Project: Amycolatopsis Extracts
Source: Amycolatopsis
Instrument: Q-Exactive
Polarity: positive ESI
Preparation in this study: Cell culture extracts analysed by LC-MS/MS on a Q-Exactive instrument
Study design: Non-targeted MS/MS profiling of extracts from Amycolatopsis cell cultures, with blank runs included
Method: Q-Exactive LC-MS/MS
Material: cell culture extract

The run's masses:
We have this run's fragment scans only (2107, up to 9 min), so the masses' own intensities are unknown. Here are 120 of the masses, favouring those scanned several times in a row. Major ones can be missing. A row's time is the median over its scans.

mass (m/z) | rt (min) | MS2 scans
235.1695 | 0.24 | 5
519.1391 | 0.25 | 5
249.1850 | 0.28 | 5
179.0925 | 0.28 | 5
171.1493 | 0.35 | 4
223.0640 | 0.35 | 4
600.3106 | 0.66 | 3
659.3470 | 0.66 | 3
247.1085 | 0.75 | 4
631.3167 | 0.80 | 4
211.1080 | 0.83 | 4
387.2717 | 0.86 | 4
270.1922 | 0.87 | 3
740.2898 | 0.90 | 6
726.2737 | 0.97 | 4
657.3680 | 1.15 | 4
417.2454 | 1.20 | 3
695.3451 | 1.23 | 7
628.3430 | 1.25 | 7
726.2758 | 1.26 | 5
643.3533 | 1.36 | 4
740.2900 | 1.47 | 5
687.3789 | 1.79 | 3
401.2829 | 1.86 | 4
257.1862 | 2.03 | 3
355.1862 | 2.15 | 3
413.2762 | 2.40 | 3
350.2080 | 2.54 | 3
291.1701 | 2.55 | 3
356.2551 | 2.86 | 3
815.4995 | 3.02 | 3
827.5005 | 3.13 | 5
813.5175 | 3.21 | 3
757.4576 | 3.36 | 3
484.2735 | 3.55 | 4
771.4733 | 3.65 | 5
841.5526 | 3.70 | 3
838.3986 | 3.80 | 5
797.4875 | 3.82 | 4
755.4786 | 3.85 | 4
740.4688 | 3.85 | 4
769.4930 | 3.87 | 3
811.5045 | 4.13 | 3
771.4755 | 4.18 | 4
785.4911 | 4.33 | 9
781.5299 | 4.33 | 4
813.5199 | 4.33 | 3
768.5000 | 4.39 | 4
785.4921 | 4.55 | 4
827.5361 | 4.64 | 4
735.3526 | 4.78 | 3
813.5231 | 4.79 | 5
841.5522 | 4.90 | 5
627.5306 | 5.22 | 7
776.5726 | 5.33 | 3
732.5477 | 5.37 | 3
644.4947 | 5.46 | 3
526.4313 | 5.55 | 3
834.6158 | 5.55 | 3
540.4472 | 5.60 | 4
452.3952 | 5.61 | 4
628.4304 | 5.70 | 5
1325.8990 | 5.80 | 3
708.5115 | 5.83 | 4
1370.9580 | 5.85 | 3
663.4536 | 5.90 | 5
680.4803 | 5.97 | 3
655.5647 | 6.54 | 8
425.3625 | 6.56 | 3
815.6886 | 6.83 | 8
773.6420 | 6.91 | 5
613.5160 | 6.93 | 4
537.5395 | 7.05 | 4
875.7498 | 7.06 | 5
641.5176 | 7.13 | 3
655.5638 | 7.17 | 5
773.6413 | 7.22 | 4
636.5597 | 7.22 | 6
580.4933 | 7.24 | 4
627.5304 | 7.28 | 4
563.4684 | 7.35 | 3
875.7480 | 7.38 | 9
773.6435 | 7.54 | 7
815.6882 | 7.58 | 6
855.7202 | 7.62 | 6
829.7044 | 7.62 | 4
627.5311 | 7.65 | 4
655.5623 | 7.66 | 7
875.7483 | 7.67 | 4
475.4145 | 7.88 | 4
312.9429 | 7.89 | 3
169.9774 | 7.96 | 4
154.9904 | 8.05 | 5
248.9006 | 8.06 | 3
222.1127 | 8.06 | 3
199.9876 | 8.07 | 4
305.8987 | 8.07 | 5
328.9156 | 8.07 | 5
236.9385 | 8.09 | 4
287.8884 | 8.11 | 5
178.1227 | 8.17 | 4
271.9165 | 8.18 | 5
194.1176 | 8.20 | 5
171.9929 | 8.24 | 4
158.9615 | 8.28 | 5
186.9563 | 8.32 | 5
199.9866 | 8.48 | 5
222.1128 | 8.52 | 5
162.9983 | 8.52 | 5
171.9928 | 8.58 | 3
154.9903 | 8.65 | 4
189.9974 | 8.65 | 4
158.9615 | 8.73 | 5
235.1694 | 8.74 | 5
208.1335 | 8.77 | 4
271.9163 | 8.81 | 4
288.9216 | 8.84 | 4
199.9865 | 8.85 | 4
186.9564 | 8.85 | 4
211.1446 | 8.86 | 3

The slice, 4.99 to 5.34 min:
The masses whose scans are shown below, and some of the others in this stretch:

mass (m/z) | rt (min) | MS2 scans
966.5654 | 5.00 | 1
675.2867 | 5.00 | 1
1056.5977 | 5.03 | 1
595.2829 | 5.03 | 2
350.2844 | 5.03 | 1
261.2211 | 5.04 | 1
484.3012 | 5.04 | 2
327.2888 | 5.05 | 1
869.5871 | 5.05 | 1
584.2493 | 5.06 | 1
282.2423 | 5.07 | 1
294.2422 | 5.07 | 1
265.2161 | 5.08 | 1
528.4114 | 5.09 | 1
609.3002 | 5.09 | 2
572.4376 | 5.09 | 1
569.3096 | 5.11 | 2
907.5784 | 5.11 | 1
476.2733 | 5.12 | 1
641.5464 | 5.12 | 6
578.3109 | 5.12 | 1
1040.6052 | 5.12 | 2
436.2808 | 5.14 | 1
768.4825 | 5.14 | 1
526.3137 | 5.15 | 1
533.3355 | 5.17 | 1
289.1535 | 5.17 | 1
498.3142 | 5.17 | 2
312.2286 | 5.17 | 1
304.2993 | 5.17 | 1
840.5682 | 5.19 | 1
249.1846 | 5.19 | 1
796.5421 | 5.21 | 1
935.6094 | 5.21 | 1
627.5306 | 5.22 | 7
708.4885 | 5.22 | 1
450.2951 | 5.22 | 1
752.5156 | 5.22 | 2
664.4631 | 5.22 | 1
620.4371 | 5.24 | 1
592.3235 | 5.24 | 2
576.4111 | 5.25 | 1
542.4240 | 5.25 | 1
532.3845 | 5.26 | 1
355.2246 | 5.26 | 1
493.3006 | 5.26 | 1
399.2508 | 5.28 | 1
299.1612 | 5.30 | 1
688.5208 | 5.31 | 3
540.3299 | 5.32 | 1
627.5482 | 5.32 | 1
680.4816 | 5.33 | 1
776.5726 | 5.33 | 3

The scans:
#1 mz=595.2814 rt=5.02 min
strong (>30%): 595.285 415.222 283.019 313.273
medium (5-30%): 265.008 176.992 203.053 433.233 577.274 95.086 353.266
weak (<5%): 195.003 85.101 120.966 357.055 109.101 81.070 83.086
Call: Likely the lipid LPI 16:0 (C25H49O12P, [M+Na]+). (p = 0.83).
Annotated peaks:
595.285: C25H49NaO12P+ precursor
577.274: C25H47NaO11P+ loss of H2O
433.233: C19H39NaO7P+
415.222: C19H37NaO6P+
357.055: C9H19NaO11P+
353.266: C19H38NaO4+
313.273: C19H37O3+
283.019: C6H13NaO9P+
265.008: C6H11NaO8P+
203.053: C6H12NaO6+
195.003: C3H9NaO6P+
176.992: C3H7NaO5P+
109.101: C8H13+
95.086: C7H11+
85.101: C6H13+
83.086: C6H11+
81.070: C6H9+

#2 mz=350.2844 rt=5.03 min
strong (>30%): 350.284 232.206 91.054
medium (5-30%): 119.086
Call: Ion formula C25H36N+; adduct and structure open. (p = 0.97).
Annotated peaks:
350.284: C25H36N+ precursor
232.206: C16H26N+
119.086: C9H11+
91.054: C7H7+

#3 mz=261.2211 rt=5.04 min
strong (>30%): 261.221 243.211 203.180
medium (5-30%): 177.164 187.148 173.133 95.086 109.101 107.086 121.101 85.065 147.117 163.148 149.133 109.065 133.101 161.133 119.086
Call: Ion formula C18H29O+; adduct and structure open. (p = 1.00).
Annotated peaks:
261.221: C18H29O+ precursor
243.211: C18H27+ loss of H2O
203.180: C15H23+ loss of C3H6O
187.148: C14H19+ loss of C4H10O
177.164: C13H21+ loss of C5H8O
173.133: C13H17+ loss of C5H12O
163.148: C12H19+ loss of C6H10O
161.133: C12H17+
149.133: C11H17+
147.117: C11H15+
133.101: C10H13+
121.101: C9H13+
119.086: C9H11+
109.101: C8H13+
109.065: C7H9O+
107.086: C8H11+
95.086: C7H11+
85.065: C5H9O+

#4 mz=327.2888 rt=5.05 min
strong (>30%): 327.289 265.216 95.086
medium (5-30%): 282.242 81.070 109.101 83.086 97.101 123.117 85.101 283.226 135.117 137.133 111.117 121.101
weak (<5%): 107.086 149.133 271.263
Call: Tentatively the lipid MG 17:0 (C20H40O4, [M+H-H2O]+). (p = 0.58).
Annotated peaks:
327.289: C20H39O3+ precursor
283.226: C17H31O3+ loss of C3H8
271.263: C17H35O2+ loss of C3H4O
265.216: C17H29O2+
149.133: C11H17+
137.133: C10H17+
135.117: C10H15+
123.117: C9H15+
121.101: C9H13+
111.117: C8H15+
109.101: C8H13+
107.086: C8H11+
97.101: C7H13+
95.086: C7H11+
85.101: C6H13+
83.086: C6H11+
81.070: C6H9+

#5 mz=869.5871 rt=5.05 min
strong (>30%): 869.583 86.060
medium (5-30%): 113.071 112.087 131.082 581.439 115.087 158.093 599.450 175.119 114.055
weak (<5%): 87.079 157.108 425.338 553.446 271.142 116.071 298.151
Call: Small ions: 157.108 C6H13N4O+, 131.082 C5H11N2O2+, 116.071 C5H10NO2+, 115.087 C5H11N2O+, 114.055 C5H8NO2+, 113.071 C5H9N2O+, 86.060 C4H8NO+. No formula scored well. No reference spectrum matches.

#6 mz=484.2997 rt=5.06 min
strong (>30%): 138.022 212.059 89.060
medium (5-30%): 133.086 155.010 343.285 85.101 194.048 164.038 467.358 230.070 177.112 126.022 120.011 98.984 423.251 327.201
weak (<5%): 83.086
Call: Small ions: 89.060 C4H9O2+, 85.101 C6H13+. Possible markers: 89.060 (polyethylene glycol unit). No formula scored well. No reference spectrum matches.

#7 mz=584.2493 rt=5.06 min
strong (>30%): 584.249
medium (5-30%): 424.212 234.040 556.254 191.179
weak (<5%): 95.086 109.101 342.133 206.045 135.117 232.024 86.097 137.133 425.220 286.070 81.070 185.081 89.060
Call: Losses from the precursor: CO to 556.254. Small ions: 137.133 C10H17+, 135.117 C10H15+, 109.101 C8H13+, 95.086 C7H11+, 86.097 C5H12N+, 81.070 C6H9+. Candidate ion formulas, none certain: C31H38NO10+ 0.47. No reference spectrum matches.

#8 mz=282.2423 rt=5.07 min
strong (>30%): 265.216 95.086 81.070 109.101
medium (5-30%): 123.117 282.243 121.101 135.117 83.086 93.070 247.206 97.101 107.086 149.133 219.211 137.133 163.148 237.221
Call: Ion formula C17H32NO2+; adduct and structure open. (p = 1.00).
Annotated peaks:
282.243: C17H32NO2+ precursor
265.216: C17H29O2+ loss of NH3
247.206: C17H27O+ loss of H2O + NH3
237.221: C16H29O+ loss of CH3NO
219.211: C16H27+ loss of CH5NO2
163.148: C12H19+
149.133: C11H17+
137.133: C10H17+
135.117: C10H15+
123.117: C9H15+
121.101: C9H13+
109.101: C8H13+
107.086: C8H11+
97.101: C7H13+
95.086: C7H11+
93.070: C7H9+
83.086: C6H11+
81.070: C6H9+

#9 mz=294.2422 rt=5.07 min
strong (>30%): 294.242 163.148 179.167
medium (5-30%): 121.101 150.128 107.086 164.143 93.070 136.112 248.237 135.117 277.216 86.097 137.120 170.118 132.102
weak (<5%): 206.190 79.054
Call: C18H32NO2+; most likely C18H31NO2 as [M+H]+. No structure assigned. (p = 0.82).
Annotated peaks:
294.242: C18H32NO2+ precursor
277.216: C18H29O2+ loss of NH3
248.237: C17H30N+ loss of CH2O2
206.190: C14H24N+ loss of C4H8O2
170.118: C9H16NO2+
164.143: C11H18N+
163.148: C12H19+
150.128: C10H16N+
136.112: C9H14N+
135.117: C10H15+
132.102: C6H14NO2+
121.101: C9H13+
107.086: C8H11+
93.070: C7H9+
86.097: C5H12N+
79.054: C6H7+

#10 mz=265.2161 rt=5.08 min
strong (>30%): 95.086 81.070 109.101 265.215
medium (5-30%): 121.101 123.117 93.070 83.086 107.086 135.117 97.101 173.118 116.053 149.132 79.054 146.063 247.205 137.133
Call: Ion formula C17H29O2+; adduct and structure open. (p = 1.00).
Annotated peaks:
265.215: C17H29O2+ precursor
247.205: C17H27O+ loss of H2O
149.132: C11H17+
137.133: C10H17+
135.117: C10H15+
123.117: C9H15+
121.101: C9H13+
109.101: C8H13+
107.086: C8H11+
97.101: C7H13+
95.086: C7H11+
93.070: C7H9+
83.086: C6H11+
81.070: C6H9+
79.054: C6H7+

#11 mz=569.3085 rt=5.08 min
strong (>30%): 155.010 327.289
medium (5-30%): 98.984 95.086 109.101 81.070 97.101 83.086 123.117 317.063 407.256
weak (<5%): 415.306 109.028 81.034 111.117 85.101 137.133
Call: Tentatively the lipid LPI 17:0 (C26H51O12P, [M+H-H2O]+). (p = 0.61).
Annotated peaks:
415.306: C23H43O6+
407.256: C20H40O6P+
327.289: C20H39O3+
317.063: C9H18O10P+
155.010: C3H8O5P+
123.117: C9H15+
109.101: C8H13+
109.028: C6H5O2+
98.984: H4O4P+
97.101: C7H13+
95.086: C7H11+
83.086: C6H11+
81.070: C6H9+

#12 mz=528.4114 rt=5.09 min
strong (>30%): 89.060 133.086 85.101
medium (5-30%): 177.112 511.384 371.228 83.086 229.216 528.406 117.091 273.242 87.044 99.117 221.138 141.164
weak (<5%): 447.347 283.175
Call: C26H58NO9+; most likely C26H54O9 as [M+NH4]+. No structure assigned. (p = 0.99).
Annotated peaks:
528.406: C26H58NO9+ precursor
511.384: C26H55O9+ loss of NH3
371.228: C16H35O9+
273.242: C16H33O3+
229.216: C14H29O2+
221.138: C10H21O5+
177.112: C8H17O4+
141.164: C10H21+
133.086: C6H13O3+
117.091: C6H13O2+
99.117: C7H15+
89.060: C4H9O2+
87.044: C4H7O2+
85.101: C6H13+
83.086: C6H11+
Structure candidates for C26H54O9 [M+NH4]+, most likely first:
CCCCCCCCCCOCCOCCOCCOCCOCCOCCOCCOCCO, p=0.46
CC(C)CCCCCCCOCCOCCOCCOCCOCCOCCOCCOCCO, p=0.05
none of these, p=0.49

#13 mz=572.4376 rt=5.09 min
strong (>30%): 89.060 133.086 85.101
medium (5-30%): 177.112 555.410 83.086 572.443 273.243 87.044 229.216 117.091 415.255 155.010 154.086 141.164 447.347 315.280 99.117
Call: [M+NH4]+ of C28H58O10; a weak lead is CCCCCCCCCCOCCOCCOCCOCCOCCOCCOCCOCCOCCO or something close to it. (p = 0.54). Class: Organooxygen compounds.
Annotated peaks:
572.443: C28H62NO10+ precursor
555.410: C28H59O10+ loss of NH3
415.255: C18H39O10+
273.243: C16H33O3+
229.216: C14H29O2+
177.112: C8H17O4+
154.086: C8H12NO2+
141.164: C10H21+
133.086: C6H13O3+
117.091: C6H13O2+
99.117: C7H15+
89.060: C4H9O2+
87.044: C4H7O2+
85.101: C6H13+
83.086: C6H11+

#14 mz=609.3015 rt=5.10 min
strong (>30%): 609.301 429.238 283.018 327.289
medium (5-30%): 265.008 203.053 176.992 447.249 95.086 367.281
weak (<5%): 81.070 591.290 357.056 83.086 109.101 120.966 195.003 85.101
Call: C26H51NaO12P+; most likely C26H51O12P as [M+Na]+. No structure assigned. (p = 0.97).
Annotated peaks:
609.301: C26H51NaO12P+ precursor
591.290: C26H49NaO11P+ loss of H2O
447.249: C20H41NaO7P+
429.238: C20H39NaO6P+
367.281: C20H40NaO4+
327.289: C20H39O3+
283.018: C6H13NaO9P+
265.008: C6H11NaO8P+
203.053: C6H12NaO6+
195.003: C3H9NaO6P+
176.992: C3H7NaO5P+
109.101: C8H13+
95.086: C7H11+
85.101: C6H13+
83.086: C6H11+
81.070: C6H9+

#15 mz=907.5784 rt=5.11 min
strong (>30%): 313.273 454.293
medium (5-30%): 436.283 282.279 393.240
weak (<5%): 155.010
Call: Ion formula C42H89N2O14P2+; adduct and structure open. (p = 0.99).
Annotated peaks:
313.273: C19H37O3+
282.279: C18H36NO+
155.010: C3H8O5P+

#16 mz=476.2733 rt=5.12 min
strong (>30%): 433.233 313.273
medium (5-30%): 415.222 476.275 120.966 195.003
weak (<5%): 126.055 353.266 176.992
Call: LPE 16:0, C21H44NO7P, [M+Na]+ (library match). The spectrum gives chain length, not branching or attachment site.
Annotated peaks:
476.275: C21H44NNaO7P+ precursor
433.233: C19H39NaO7P+ loss of C2H5N
415.222: C19H37NaO6P+ loss of C2H7NO
353.266: C19H38NaO4+
313.273: C19H37O3+
195.003: C3H9NaO6P+
176.992: C3H7NaO5P+

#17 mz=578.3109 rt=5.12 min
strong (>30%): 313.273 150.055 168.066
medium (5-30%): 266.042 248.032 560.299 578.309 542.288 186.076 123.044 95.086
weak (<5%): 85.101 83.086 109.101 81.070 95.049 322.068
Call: Losses from the precursor: H2O to 560.299, 2 H2O to 542.288. Candidate ion formulas, none certain: C34H44NO7+ 0.61; C27H49NO10P+ 0.32. Under C34H44NO7+: fragment formulas: 560.299 C34H42NO6+, 542.288 C34H40NO5+, 186.076 C8H12NO4+, 168.066 C8H10NO3+, 150.055 C8H8NO2+, 123.044 C7H7O2+, 95.086 C7H11+, 85.101 C6H13+, 83.086 C6H11+. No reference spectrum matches.

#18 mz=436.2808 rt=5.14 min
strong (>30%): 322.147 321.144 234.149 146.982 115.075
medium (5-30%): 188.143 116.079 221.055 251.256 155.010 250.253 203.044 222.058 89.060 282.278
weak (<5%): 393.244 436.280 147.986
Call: Best ion formula, uncertain: C21H43NO6P+. A better scan would help confirm this.

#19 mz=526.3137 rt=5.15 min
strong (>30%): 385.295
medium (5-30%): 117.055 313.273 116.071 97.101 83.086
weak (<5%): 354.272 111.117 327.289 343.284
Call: Best ion formula, uncertain: C24H49NO9P+. (p = 0.60).
Annotated peaks:
385.295: C22H41O5+
313.273: C19H37O3+
117.055: C5H9O3+
116.071: C5H10NO2+
97.101: C7H13+
83.086: C6H11+

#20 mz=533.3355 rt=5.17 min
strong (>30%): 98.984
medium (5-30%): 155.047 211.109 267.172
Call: Ion formula C24H55O8P2+; adduct and structure open. (p = 0.99).
Annotated peaks:
267.172: C12H28O4P+
211.109: C8H20O4P+
155.047: C4H12O4P+
98.984: H4O4P+

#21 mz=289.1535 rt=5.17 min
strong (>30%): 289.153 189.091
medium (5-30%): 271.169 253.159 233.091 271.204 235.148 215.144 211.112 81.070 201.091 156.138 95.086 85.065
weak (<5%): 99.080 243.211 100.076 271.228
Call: Probably not a sample metabolite as such: calcium adduct ion, CaC10H28NO4Na+. (p = 0.50)

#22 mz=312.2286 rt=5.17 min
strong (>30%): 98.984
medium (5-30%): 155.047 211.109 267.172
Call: C14H35NO4P+; most likely C14H31O4P as [M+NH4]+. No structure assigned. (p = 0.72).
Annotated peaks:
267.172: C12H28O4P+ loss of C2H7N
211.109: C8H20O4P+
155.047: C4H12O4P+
98.984: H4O4P+
Structure candidates for C14H31O4P [M+NH4]+, most likely first:
dibutyl hexyl phosphate, CCCCCCOP(=O)(OCCCC)OCCCC, p=0.11
butyl ethyl octyl phosphate, CCCCCCCCOP(=O)(OCC)OCCCC, p=0.04
none of these, p=0.85

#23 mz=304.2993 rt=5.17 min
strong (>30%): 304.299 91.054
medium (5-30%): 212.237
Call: Ion formula C21H38N+; adduct and structure open. (p = 1.00).
Annotated peaks:
304.299: C21H38N+ precursor
212.237: C14H30N+ loss of C7H8
91.054: C7H7+

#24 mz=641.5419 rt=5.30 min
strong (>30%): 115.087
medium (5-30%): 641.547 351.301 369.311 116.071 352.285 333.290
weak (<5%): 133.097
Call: C37H73N2O6+; most likely C37H72N2O6 as [M+H]+. No structure assigned. (p = 0.96). Class: Carboxylic acids and derivatives.
Annotated peaks:
641.547: C37H73N2O6+ precursor
369.311: C21H41N2O3+
352.285: C21H38NO3+
351.301: C21H39N2O2+
333.290: C21H37N2O+
116.071: C5H10NO2+
115.087: C5H11N2O+
Structure candidates for C37H72N2O6 [M+H]+, most likely first:
CCCCCCCCCCCCCC(O)CC(=O)OC(CCCCCCCCCCCCC)CC(=O)NC(CCCN)C(=O)O (in silico), p=0.12
CC(C)CCCCCCCCCCC(O)CC(=O)OC(CCCCCCCCCCC(C)C)CC(=O)NC(CCCN)C(=O)O (in silico), p=0.05
none of these, p=0.83

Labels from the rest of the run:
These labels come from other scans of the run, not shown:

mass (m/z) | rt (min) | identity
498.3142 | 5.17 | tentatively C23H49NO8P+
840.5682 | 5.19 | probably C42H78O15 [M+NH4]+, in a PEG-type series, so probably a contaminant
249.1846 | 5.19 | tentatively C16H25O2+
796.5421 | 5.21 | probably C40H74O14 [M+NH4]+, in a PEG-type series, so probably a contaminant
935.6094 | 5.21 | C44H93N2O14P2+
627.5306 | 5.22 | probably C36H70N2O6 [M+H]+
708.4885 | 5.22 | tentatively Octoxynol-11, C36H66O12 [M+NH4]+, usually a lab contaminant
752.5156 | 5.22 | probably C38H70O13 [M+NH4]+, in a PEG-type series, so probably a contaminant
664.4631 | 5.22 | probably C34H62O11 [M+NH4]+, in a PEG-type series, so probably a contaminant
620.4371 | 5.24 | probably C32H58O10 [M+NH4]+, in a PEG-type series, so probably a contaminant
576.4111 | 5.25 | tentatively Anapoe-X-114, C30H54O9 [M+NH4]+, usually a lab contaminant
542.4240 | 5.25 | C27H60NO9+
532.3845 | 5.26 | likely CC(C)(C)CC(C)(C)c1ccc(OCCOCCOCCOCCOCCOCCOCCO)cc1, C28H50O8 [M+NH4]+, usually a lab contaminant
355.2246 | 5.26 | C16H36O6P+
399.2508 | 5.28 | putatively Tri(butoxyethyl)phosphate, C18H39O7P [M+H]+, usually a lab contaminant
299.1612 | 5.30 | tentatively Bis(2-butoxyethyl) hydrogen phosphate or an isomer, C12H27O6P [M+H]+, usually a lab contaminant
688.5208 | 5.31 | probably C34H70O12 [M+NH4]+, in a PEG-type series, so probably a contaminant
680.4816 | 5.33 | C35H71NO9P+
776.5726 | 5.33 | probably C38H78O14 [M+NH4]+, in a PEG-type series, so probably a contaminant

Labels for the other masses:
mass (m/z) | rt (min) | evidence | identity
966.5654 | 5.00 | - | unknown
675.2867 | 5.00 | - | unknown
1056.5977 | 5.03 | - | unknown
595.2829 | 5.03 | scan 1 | likely LPI 16:0, C25H49O12P [M+Na]+
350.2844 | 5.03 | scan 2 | C25H36N+
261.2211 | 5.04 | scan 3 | C18H29O+
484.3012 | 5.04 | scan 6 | unknown
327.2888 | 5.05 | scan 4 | tentatively MG 17:0, C20H40O4 [M+H-H2O]+
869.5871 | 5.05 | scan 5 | unknown
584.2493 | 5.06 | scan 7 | unknown
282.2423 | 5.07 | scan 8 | C17H32NO2+
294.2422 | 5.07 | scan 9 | probably C18H31NO2 [M+H]+
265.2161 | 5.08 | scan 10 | C17H29O2+
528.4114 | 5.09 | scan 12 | probably C26H54O9 [M+NH4]+
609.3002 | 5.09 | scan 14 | probably C26H51O12P [M+Na]+
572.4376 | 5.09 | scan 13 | tentatively CCCCCCCCCCOCCOCCOCCOCCOCCOCCOCCOCCOCCO or an isomer, C28H58O10 [M+NH4]+, usually a lab contaminant
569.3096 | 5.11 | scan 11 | tentatively LPI 17:0, C26H51O12P [M+H-H2O]+
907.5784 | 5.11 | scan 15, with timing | probably [2M+H]+ of the molecule that gives 476.2733 (putatively LPE 16:0)
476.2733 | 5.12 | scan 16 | putatively LPE 16:0, C21H44NO7P [M+Na]+
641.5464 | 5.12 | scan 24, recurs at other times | probably C37H72N2O6 [M+H]+ (perhaps background, or a peak's tail)
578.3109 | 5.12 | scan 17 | unknown
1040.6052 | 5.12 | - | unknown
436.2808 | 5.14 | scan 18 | tentatively C21H43NO6P+
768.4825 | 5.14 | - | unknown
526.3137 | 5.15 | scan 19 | tentatively C24H49NO9P+
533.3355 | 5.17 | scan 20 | C24H55O8P2+
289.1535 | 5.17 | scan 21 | probably a calcium adduct ion
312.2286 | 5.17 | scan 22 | probably C14H31O4P [M+NH4]+
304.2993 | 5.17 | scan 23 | C21H38N+
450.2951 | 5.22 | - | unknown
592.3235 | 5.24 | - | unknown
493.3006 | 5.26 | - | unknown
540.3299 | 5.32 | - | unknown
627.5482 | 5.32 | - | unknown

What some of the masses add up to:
- At 5.12 min, 2 masses probably come from one molecule, putatively LPE 16:0 (C21H44NO7P): 476.2733 [M+Na]+ and 907.5784 [2M+H]+.